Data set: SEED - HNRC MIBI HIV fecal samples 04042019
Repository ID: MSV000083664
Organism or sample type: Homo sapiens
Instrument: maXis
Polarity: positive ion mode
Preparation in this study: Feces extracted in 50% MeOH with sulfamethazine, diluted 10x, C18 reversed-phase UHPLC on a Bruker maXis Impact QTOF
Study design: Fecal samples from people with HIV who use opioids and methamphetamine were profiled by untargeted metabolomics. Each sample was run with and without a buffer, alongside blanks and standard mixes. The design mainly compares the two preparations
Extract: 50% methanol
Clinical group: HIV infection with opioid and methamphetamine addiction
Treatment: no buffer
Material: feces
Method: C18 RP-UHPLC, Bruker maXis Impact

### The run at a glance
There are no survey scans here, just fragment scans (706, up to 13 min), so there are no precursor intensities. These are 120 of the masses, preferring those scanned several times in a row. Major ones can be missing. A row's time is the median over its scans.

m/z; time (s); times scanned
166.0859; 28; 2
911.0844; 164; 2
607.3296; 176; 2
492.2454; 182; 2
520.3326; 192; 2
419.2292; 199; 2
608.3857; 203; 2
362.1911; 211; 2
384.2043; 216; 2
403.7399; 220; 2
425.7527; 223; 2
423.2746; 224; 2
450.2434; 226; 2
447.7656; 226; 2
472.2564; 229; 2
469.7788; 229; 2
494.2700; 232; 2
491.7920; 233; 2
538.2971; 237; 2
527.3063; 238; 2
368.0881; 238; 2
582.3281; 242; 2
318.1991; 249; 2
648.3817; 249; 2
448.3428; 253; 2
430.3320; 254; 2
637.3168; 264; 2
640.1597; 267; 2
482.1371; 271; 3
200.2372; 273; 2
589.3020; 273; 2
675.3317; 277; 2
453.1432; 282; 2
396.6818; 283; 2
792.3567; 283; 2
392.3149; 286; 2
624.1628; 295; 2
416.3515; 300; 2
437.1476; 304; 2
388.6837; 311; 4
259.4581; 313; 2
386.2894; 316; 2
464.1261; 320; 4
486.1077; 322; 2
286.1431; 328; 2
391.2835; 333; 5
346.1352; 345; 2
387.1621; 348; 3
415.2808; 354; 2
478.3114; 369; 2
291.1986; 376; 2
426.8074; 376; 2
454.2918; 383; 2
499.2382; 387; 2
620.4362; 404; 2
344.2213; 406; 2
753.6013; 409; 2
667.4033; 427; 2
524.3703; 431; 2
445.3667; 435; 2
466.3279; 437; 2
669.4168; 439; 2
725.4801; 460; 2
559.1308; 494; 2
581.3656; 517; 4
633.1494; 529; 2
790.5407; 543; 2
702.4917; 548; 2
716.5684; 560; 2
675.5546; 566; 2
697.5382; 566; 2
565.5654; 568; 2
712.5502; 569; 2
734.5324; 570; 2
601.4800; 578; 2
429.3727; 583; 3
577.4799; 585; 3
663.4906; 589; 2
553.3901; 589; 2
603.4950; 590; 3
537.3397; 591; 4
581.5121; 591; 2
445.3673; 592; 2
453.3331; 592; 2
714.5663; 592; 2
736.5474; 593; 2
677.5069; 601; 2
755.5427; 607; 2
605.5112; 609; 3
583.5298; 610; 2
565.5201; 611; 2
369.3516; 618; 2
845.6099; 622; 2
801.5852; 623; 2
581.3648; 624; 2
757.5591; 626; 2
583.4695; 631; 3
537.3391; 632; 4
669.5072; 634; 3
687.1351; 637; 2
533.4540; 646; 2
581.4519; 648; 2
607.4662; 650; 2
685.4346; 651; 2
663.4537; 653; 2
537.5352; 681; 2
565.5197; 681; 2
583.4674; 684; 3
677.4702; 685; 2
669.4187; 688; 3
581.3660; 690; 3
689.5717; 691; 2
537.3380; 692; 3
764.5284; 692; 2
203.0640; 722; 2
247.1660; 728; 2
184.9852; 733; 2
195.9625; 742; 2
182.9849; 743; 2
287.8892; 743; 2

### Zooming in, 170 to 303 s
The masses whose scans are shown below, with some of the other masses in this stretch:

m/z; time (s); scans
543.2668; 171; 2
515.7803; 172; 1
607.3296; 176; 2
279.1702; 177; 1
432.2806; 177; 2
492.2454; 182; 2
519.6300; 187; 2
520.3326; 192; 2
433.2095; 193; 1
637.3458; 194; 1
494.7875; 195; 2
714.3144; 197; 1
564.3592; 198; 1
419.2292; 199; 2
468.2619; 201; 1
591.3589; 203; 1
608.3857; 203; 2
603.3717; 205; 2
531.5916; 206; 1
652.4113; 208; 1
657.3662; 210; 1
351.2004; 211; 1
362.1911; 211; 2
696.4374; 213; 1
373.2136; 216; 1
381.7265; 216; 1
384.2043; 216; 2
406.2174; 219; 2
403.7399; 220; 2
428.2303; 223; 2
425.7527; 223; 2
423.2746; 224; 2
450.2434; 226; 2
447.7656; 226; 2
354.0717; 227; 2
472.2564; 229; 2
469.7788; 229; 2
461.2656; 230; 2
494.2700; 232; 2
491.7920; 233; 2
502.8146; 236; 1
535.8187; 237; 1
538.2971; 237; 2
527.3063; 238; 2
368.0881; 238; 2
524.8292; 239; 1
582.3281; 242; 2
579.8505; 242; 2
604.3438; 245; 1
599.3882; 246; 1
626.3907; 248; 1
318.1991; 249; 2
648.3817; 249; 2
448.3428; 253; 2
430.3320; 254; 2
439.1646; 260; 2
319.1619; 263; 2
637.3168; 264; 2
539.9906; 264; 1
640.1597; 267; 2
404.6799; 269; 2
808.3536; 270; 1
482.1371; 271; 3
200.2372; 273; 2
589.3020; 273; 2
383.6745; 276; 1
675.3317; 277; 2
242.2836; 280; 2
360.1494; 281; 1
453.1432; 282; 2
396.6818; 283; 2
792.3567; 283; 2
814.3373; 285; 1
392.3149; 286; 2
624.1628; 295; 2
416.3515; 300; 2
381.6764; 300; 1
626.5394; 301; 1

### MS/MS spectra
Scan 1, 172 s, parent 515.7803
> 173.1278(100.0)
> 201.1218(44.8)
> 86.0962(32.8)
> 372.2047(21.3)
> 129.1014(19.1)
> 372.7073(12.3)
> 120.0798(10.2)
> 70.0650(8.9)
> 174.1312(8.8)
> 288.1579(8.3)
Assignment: Fragments with one fitting formula: 120.0798 C8H10N+, 86.0962 C5H12N+, 70.0650 C4H8N+. Possible markers: 86.0962 (leucine or isoleucine immonium).

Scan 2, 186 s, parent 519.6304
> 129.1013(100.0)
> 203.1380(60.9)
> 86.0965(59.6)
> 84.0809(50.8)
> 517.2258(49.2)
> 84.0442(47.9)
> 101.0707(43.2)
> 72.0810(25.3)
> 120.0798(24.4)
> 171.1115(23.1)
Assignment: Fragments with one fitting formula: 120.0798 C8H10N+, 101.0707 C4H9N2O+, 86.0965 C5H12N+, 84.0809 C5H10N+, 84.0442 C4H6NO+, 72.0810 C4H10N+. Possible markers: 120.0798 (phenylalanine immonium), 86.0965 (leucine or isoleucine immonium), 84.0809 (lysine or pipecolate immonium).

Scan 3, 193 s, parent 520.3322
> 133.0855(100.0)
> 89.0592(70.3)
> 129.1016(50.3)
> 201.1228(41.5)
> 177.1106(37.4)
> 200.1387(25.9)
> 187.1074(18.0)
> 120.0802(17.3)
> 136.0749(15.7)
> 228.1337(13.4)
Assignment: [M+NH4]+ of C22H46O12, probably undecaethylene glycol, OCCOCCOCCOCCOCCOCCOCCOCCOCCOCCOCCO. (p = 0.85). Likely class: Organooxygen compounds.
Assigned peaks: 177.1106 C8H17O4+; 133.0855 C6H13O3+; 89.0592 C4H9O2+
Ranked candidates for C22H46O12 [M+NH4]+: undecaethylene glycol, OCCOCCOCCOCCOCCOCCOCCOCCOCCOCCOCCO 0.85; none of these 0.15

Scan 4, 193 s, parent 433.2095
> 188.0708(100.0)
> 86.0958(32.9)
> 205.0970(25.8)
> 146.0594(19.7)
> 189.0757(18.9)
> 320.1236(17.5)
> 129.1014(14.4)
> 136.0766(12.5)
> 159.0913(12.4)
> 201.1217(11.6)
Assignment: [M+H]+ of C21H28N4O6; a weak lead is CCC(C)C(N)C(=O)NC(CC(=O)O)C(=O)NC(Cc1c[nH]c2ccccc12)C(=O)O or something close to it. (p = 0.58). Likely class: Polypeptides.
Assigned peaks: 320.1236 C15H18N3O5+; 205.0970 C11H13N2O2+; 201.1217 C9H17N2O3+; 188.0708 C11H10NO2+; 159.0913 C10H11N2+; 146.0594 C9H8NO+; 129.1014 C6H13N2O+; 86.0958 C5H12N+

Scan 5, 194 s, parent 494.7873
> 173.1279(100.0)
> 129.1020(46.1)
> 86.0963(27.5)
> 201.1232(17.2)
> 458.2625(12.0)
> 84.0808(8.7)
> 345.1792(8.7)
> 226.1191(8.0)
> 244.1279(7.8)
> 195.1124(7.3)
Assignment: Fragments with one fitting formula: 129.1020 C6H13N2O+, 86.0963 C5H12N+, 84.0808 C5H10N+. Possible markers: 86.0963 (leucine or isoleucine immonium).

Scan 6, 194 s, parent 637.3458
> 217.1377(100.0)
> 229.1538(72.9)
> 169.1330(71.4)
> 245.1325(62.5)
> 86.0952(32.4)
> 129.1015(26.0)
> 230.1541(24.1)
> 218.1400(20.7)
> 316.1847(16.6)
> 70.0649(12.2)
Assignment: Fragments with one fitting formula: 169.1330 C9H17N2O+, 86.0952 C5H12N+, 70.0649 C4H8N+. Possible markers: 86.0952 (leucine or isoleucine immonium).

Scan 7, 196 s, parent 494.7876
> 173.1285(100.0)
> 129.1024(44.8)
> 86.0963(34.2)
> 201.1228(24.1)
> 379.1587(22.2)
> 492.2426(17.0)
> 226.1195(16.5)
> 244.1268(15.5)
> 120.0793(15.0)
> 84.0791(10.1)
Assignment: Fragments with one fitting formula: 129.1024 C6H13N2O+, 120.0793 C8H10N+, 86.0963 C5H12N+. Possible markers: 86.0963 (leucine or isoleucine immonium).

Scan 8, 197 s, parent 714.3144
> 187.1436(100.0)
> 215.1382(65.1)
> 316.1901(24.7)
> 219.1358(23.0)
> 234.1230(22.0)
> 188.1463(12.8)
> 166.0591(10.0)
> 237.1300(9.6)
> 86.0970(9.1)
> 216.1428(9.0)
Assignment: No confident match or formula.

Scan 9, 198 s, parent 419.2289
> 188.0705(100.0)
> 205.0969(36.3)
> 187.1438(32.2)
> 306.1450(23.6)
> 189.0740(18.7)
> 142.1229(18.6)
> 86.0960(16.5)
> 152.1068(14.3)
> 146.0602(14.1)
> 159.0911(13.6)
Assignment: [M+H]+ of C21H30N4O5; a weak lead is CCC(C)C(N)C(=O)NC(C(=O)NC(Cc1c[nH]c2ccccc12)C(=O)O)C(C)O or something close to it. (p = 0.52). Likely class: Polypeptides.
Assigned peaks: 205.0969 C11H13N2O2+; 188.0705 C11H10NO2+; 187.1438 C9H19N2O2+; 159.0911 C10H11N2+; 152.1068 C9H14NO+; 146.0602 C9H8NO+; 142.1229 C8H16NO+; 86.0960 C5H12N+
Ranked candidates for C21H30N4O5 [M+H]+: CCC(C)C(N)C(=O)NC(C(=O)NC(Cc1c[nH]c2ccccc12)C(=O)O)C(C)O 0.34; CCC(C)C(NC(=O)C(N)C(C)O)C(=O)NC(Cc1c[nH]c2ccccc12)C(=O)O 0.03; none of these 0.63

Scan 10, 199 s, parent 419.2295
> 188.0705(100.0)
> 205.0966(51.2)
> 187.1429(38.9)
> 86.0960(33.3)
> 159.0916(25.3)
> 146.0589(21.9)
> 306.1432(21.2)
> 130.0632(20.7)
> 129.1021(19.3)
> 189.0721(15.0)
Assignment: [M+H]+ of C21H30N4O5; a weak lead is CCC(C)C(N)C(=O)NC(C(=O)NC(Cc1c[nH]c2ccccc12)C(=O)O)C(C)O or something close to it. (p = 0.52). Likely class: Polypeptides.
Assigned peaks: 306.1432 C15H20N3O4+; 205.0966 C11H13N2O2+; 188.0705 C11H10NO2+; 187.1429 C9H19N2O2+; 159.0916 C10H11N2+; 146.0589 C9H8NO+; 129.1021 C6H13N2O+; 86.0960 C5H12N+
Ranked candidates for C21H30N4O5 [M+H]+: CCC(C)C(N)C(=O)NC(C(=O)NC(Cc1c[nH]c2ccccc12)C(=O)O)C(C)O 0.34; CCC(C)C(NC(=O)C(N)C(C)O)C(=O)NC(Cc1c[nH]c2ccccc12)C(=O)O 0.03; none of these 0.63

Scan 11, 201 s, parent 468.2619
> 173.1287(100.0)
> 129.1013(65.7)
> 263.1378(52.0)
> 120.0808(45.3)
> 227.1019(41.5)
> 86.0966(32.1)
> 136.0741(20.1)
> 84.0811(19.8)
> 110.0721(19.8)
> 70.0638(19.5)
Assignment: Fragments with one fitting formula: 120.0808 C8H10N+, 86.0966 C5H12N+, 84.0811 C5H10N+. Possible markers: 120.0808 (phenylalanine immonium), 86.0966 (leucine or isoleucine immonium), 84.0811 (lysine or pipecolate immonium).

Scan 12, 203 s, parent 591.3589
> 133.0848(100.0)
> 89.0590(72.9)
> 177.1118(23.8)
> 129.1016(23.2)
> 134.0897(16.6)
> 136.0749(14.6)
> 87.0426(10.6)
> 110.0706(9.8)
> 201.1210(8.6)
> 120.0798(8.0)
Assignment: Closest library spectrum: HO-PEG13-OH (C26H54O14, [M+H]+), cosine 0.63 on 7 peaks; too weak to name it. Fragments with one fitting formula: 120.0798 C8H10N+, 110.0706 C5H8N3+, 89.0590 C4H9O2+. Possible markers: 89.0590 (polyethylene glycol unit).

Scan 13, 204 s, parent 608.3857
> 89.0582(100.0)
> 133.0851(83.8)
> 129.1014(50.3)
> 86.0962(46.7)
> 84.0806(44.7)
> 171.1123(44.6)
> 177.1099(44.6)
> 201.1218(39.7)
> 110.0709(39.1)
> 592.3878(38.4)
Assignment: The ion is C26H58NO14+. A better scan would help confirm this.

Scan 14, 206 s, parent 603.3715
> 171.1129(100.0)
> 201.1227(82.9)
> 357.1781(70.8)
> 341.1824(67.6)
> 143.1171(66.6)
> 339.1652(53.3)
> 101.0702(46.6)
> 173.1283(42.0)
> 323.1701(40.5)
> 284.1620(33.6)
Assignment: Likely formula C27H50N6O9 ([M+H]+, ion C27H51N6O9+). (p = 0.91). Likely class: Carboxylic acids and derivatives. A better scan would help confirm this.
Assigned peaks: 357.1781 C17H27NO7+•; 341.1824 C17H27NO6+•; 201.1227 C9H17N2O3+; 173.1283 C8H17N2O2+; 171.1129 C8H15N2O2+; 143.1171 C7H15N2O+; 101.0702 C4H9N2O+

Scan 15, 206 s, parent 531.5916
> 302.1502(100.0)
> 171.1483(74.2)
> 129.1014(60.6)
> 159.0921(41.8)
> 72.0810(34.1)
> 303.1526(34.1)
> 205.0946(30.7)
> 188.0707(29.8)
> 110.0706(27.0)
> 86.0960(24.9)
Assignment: Fragments with one fitting formula: 110.0706 C5H8N3+, 86.0960 C5H12N+, 72.0810 C4H10N+. Possible markers: 110.0706 (histidine immonium), 86.0960 (leucine or isoleucine immonium).

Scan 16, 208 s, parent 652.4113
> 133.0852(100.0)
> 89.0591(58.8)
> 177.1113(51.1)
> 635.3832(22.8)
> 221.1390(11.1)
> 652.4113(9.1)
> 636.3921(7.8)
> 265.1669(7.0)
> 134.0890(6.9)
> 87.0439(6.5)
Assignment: C28H58O15, [M+NH4]+: HO-PEG14-OH or an isomer (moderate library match). C(COCCOCCOCCOCCOCCOCCOCCOCCOCCO)OCCOCCOCCOCCO.
Assigned peaks: 652.4113 C28H62NO15+ (precursor); 221.1390 C13H19NO2+•; 177.1113 C8H17O4+; 133.0852 C6H13O3+; 89.0591 C4H9O2+; 87.0439 C4H7O2+

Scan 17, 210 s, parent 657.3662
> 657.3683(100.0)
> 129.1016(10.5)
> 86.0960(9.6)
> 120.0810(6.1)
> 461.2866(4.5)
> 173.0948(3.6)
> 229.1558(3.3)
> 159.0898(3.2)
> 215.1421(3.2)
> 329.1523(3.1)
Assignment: Elutes with scan 16, and together they fit one molecule, C28H58O15, as [M+NH4]+ there and [M+Na]+ here. Without that clue: Fragments with one fitting formula: 120.0810 C8H10N+, 86.0960 C5H12N+. Possible markers: 120.0810 (phenylalanine immonium), 86.0960 (leucine or isoleucine immonium).

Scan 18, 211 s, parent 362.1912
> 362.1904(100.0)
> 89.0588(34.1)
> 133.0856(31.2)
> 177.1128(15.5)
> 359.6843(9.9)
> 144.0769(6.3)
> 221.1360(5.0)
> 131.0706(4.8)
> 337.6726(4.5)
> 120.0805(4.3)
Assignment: Best ion formula, uncertain: C15H28N3O7+. The call may need more than this one scan. (p = 0.60).
Assigned peaks: 144.0769 C5H10N3O2+; 133.0856 C6H13O3+; 131.0706 C6H11O3+; 120.0805 C8H10N+; 89.0588 C4H9O2+

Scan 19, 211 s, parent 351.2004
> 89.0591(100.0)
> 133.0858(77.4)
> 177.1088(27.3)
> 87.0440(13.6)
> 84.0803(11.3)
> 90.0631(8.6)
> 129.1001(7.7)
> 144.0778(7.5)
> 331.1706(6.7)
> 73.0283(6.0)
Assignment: Fragments with one fitting formula: 133.0858 C6H13O3+, 89.0591 C4H9O2+, 87.0440 C4H7O2+, 84.0803 C5H10N+, 73.0283 C3H5O2+. Possible markers: 133.0858 (polyethylene glycol unit), 89.0591 (polyethylene glycol unit).

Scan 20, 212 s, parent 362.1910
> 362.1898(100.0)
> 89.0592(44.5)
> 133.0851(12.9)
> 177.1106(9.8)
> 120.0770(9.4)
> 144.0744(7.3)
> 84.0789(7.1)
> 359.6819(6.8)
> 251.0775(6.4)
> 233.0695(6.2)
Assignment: Tentative formulas, best first: C15H28N3O7+ 0.10. Fragments with one fitting formula: 89.0592 C4H9O2+. Possible markers: 89.0592 (polyethylene glycol unit).

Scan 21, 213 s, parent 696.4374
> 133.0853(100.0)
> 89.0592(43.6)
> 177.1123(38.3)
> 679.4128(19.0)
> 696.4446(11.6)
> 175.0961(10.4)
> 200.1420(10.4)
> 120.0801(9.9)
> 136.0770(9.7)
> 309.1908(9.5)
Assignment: [M+NH4]+ of C30H62O16, probably HO-PEG15-OH, OCCOCCOCCOCCOCCOCCOCCOCCOCCOCCOCCOCCOCCOCCOCCO. (p = 0.85). Likely class: Organooxygen compounds.
Assigned peaks: 309.1908 C14H29O7+; 200.1420 C14H18N+; 175.0961 C8H15O4+; 133.0853 C6H13O3+; 89.0592 C4H9O2+
Ranked candidates for C30H62O16 [M+NH4]+: HO-PEG15-OH, OCCOCCOCCOCCOCCOCCOCCOCCOCCOCCOCCOCCOCCOCCOCCO 0.85; none of these 0.15

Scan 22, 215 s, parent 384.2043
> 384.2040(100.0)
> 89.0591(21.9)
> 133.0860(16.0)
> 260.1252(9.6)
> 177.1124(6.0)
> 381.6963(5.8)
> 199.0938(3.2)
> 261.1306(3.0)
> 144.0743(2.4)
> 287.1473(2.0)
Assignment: Fragments with one fitting formula: 133.0860 C6H13O3+, 89.0591 C4H9O2+. Possible markers: 133.0860 (polyethylene glycol unit), 89.0591 (polyethylene glycol unit).

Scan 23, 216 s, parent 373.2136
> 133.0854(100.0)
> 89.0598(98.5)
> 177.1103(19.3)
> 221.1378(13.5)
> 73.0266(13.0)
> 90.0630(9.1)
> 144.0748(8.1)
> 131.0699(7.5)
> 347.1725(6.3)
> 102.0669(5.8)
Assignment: Reads as magnesium adduct ion (MgC17H35NO4S+). (p = 0.54)

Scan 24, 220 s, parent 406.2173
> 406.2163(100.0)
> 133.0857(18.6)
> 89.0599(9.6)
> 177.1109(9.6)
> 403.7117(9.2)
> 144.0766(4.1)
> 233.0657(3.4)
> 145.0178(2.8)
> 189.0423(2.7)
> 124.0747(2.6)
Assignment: Tentative formulas, best first: C17H32N3O8+ 0.14. Fragments with one fitting formula: 133.0857 C6H13O3+, 89.0599 C4H9O2+. Possible markers: 133.0857 (polyethylene glycol unit), 89.0599 (polyethylene glycol unit).

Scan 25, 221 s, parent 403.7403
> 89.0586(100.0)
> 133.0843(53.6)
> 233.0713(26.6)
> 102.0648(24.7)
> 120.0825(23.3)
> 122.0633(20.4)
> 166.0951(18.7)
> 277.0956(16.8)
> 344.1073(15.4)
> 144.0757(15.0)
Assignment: Fragments with one fitting formula: 144.0757 C5H10N3O2+, 102.0648 C3H8N3O+, 89.0586 C4H9O2+. Possible markers: 89.0586 (polyethylene glycol unit).

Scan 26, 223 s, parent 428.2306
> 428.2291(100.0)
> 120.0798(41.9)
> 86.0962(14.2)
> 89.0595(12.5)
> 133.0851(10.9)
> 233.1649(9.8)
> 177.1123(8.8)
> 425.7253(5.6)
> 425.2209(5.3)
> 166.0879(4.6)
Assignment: Fragments with one fitting formula: 120.0798 C8H10N+, 89.0595 C4H9O2+, 86.0962 C5H12N+. Possible markers: 120.0798 (phenylalanine immonium), 89.0595 (polyethylene glycol unit), 86.0962 (leucine or isoleucine immonium).

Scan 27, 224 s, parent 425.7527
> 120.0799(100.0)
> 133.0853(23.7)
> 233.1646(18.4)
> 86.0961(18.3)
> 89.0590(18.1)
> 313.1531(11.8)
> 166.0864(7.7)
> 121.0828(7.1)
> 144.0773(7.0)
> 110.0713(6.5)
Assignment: Fragments with one fitting formula: 120.0799 C8H10N+, 89.0590 C4H9O2+, 86.0961 C5H12N+. Possible markers: 120.0799 (phenylalanine immonium), 89.0590 (polyethylene glycol unit), 86.0961 (leucine or isoleucine immonium).

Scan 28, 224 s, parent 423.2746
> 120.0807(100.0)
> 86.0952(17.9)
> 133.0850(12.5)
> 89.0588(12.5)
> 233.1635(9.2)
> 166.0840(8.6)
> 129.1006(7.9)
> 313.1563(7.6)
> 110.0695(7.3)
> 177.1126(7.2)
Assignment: Fragments with one fitting formula: 120.0807 C8H10N+, 89.0588 C4H9O2+, 86.0952 C5H12N+. Possible markers: 120.0807 (phenylalanine immonium), 86.0952 (leucine or isoleucine immonium).

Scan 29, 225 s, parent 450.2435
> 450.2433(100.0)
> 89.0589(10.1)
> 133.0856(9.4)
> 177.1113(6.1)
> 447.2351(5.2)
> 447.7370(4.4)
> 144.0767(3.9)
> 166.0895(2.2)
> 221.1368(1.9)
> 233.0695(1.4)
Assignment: Fragments with one fitting formula: 133.0856 C6H13O3+, 89.0589 C4H9O2+. Possible markers: 133.0856 (polyethylene glycol unit), 89.0589 (polyethylene glycol unit).

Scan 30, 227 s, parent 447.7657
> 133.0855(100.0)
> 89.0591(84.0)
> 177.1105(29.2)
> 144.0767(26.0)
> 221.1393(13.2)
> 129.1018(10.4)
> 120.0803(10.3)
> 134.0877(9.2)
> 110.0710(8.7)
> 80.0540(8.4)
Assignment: Fragments with one fitting formula: 133.0855 C6H13O3+, 129.1018 C6H13N2O+, 120.0803 C8H10N+, 89.0591 C4H9O2+. Possible markers: 133.0855 (polyethylene glycol unit), 89.0591 (polyethylene glycol unit).

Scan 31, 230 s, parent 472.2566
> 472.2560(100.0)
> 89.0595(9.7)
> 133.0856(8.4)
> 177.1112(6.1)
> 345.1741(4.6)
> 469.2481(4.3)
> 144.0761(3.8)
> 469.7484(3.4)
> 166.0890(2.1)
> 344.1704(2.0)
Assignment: Fragments with one fitting formula: 133.0856 C6H13O3+, 89.0595 C4H9O2+. Possible markers: 133.0856 (polyethylene glycol unit), 89.0595 (polyethylene glycol unit).

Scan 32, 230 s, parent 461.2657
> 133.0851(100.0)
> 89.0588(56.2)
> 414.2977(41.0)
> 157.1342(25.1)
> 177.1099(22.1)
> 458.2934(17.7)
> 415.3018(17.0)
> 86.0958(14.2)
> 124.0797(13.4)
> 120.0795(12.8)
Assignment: Fragments with one fitting formula: 120.0795 C8H10N+, 89.0588 C4H9O2+, 86.0958 C5H12N+. Possible markers: 89.0588 (polyethylene glycol unit).

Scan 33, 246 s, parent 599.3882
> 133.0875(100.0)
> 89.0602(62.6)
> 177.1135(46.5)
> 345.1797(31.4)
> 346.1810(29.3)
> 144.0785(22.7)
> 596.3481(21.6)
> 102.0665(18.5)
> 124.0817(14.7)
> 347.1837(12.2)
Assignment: Fragments with one fitting formula: 89.0602 C4H9O2+. Possible markers: 89.0602 (polyethylene glycol unit).

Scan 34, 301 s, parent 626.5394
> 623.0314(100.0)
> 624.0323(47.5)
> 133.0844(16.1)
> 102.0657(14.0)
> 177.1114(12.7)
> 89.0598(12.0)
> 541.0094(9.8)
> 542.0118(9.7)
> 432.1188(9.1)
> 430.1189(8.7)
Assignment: Fragments with one fitting formula: 89.0598 C4H9O2+.

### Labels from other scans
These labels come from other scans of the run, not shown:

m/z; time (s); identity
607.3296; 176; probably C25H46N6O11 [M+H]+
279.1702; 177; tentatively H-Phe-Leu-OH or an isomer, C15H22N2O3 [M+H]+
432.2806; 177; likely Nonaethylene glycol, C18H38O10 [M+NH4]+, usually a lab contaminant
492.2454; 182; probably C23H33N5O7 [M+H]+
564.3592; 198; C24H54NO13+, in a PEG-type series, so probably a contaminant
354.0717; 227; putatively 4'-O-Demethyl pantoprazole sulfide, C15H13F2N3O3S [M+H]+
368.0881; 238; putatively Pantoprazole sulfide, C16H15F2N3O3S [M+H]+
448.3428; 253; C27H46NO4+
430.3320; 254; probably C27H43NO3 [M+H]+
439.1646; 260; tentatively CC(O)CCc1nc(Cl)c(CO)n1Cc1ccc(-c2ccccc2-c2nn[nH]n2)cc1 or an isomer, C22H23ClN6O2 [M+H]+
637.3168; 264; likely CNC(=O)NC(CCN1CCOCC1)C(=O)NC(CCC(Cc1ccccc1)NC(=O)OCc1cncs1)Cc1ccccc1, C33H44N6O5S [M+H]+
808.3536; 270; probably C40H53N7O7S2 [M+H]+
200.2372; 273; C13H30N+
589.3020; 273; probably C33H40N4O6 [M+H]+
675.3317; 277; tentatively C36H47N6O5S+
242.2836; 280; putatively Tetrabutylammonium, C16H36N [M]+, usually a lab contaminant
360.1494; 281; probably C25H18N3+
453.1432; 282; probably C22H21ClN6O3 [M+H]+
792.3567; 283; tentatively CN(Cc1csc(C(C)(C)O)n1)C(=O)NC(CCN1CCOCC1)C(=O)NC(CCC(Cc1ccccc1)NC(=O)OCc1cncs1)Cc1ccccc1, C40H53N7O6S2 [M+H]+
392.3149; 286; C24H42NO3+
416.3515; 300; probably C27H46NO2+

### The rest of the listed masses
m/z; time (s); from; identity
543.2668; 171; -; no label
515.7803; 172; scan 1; no label
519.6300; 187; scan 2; no label
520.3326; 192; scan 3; likely undecaethylene glycol, C22H46O12 [M+NH4]+, usually a lab contaminant
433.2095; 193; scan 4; tentatively CCC(C)C(N)C(=O)NC(CC(=O)O)C(=O)NC(Cc1c[nH]c2ccccc12)C(=O)O or an isomer, C21H28N4O6 [M+H]+
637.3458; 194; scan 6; no label
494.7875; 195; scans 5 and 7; no label
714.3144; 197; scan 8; no label
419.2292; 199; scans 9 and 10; tentatively CCC(C)C(N)C(=O)NC(C(=O)NC(Cc1c[nH]c2ccccc12)C(=O)O)C(C)O or an isomer, C21H30N4O5 [M+H]+
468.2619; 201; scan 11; no label
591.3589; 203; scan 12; no label
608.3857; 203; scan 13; probably C26H58NO14+, in a PEG-type series, so probably a contaminant
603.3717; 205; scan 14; probably C27H50N6O9 [M+H]+
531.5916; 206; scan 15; no label
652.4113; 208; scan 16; tentatively HO-PEG14-OH or an isomer, C28H58O15 [M+NH4]+, usually a lab contaminant
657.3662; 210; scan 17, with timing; probably [M+Na]+ of the molecule that gives 652.4113 (tentatively HO-PEG14-OH or an isomer), usually a lab contaminant
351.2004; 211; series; probably an ethoxylated polymer, one of a series 44.026 Da apart in neutral mass
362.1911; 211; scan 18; tentatively C15H28N3O7+
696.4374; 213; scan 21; likely HO-PEG15-OH, C30H62O16 [M+NH4]+, usually a lab contaminant
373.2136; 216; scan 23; probably a magnesium adduct ion, in a PEG-type series, so probably a contaminant
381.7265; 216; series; probably an ethoxylated polymer, one of a series 44.026 Da apart in neutral mass
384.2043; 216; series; probably an ethoxylated polymer, one of a series 44.026 Da apart in neutral mass
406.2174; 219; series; probably an ethoxylated polymer, one of a series 44.026 Da apart in neutral mass
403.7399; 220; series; probably an ethoxylated polymer, one of a series 44.026 Da apart in neutral mass
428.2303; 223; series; probably an ethoxylated polymer, one of a series 44.026 Da apart in neutral mass
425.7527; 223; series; probably an ethoxylated polymer, one of a series 44.026 Da apart in neutral mass
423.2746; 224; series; probably an ethoxylated polymer, one of a series 44.026 Da apart in neutral mass
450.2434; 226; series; probably an ethoxylated polymer, one of a series 44.026 Da apart in neutral mass
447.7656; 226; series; probably an ethoxylated polymer, one of a series 44.026 Da apart in neutral mass
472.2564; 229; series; probably an ethoxylated polymer, one of a series 44.026 Da apart in neutral mass
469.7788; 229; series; probably an ethoxylated polymer, one of a series 44.026 Da apart in neutral mass
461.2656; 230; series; probably an ethoxylated polymer, one of a series 44.026 Da apart in neutral mass
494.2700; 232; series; probably an ethoxylated polymer, one of a series 44.026 Da apart in neutral mass
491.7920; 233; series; probably an ethoxylated polymer, one of a series 44.026 Da apart in neutral mass
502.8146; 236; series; probably an ethoxylated polymer, one of a series 44.026 Da apart in neutral mass
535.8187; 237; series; probably an ethoxylated polymer, one of a series 44.026 Da apart in neutral mass
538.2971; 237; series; probably an ethoxylated polymer, one of a series 44.026 Da apart in neutral mass
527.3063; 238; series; probably an ethoxylated polymer, one of a series 44.026 Da apart in neutral mass
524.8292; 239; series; probably an ethoxylated polymer, one of a series 44.026 Da apart in neutral mass
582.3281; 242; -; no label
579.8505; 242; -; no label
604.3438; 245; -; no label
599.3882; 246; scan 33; no label
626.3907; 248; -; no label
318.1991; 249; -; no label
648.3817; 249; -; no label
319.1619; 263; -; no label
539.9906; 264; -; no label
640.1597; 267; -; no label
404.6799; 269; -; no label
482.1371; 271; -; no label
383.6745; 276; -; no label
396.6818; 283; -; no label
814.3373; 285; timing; probably [M+Na]+ of the molecule that gives 792.3567 (C40H53N7O6S2)
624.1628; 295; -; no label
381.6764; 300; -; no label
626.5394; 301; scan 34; no label

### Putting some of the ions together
- At 208 s, 2 masses probably come from one molecule, tentatively HO-PEG14-OH or an isomer (C28H58O15), usually a lab contaminant: 652.4113 [M+NH4]+ and 657.3662 [M+Na]+.
- At 283 s, 2 masses probably come from one molecule, tentatively CN(Cc1csc(C(C)(C)O)n1)C(=O)NC(CCN1CCOCC1)C(=O)NC(CCC(Cc1ccccc1)NC(=O)OCc1cncs1)Cc1ccccc1 (C40H53N7O6S2): 792.3567 [M+H]+ and 814.3373 [M+Na]+.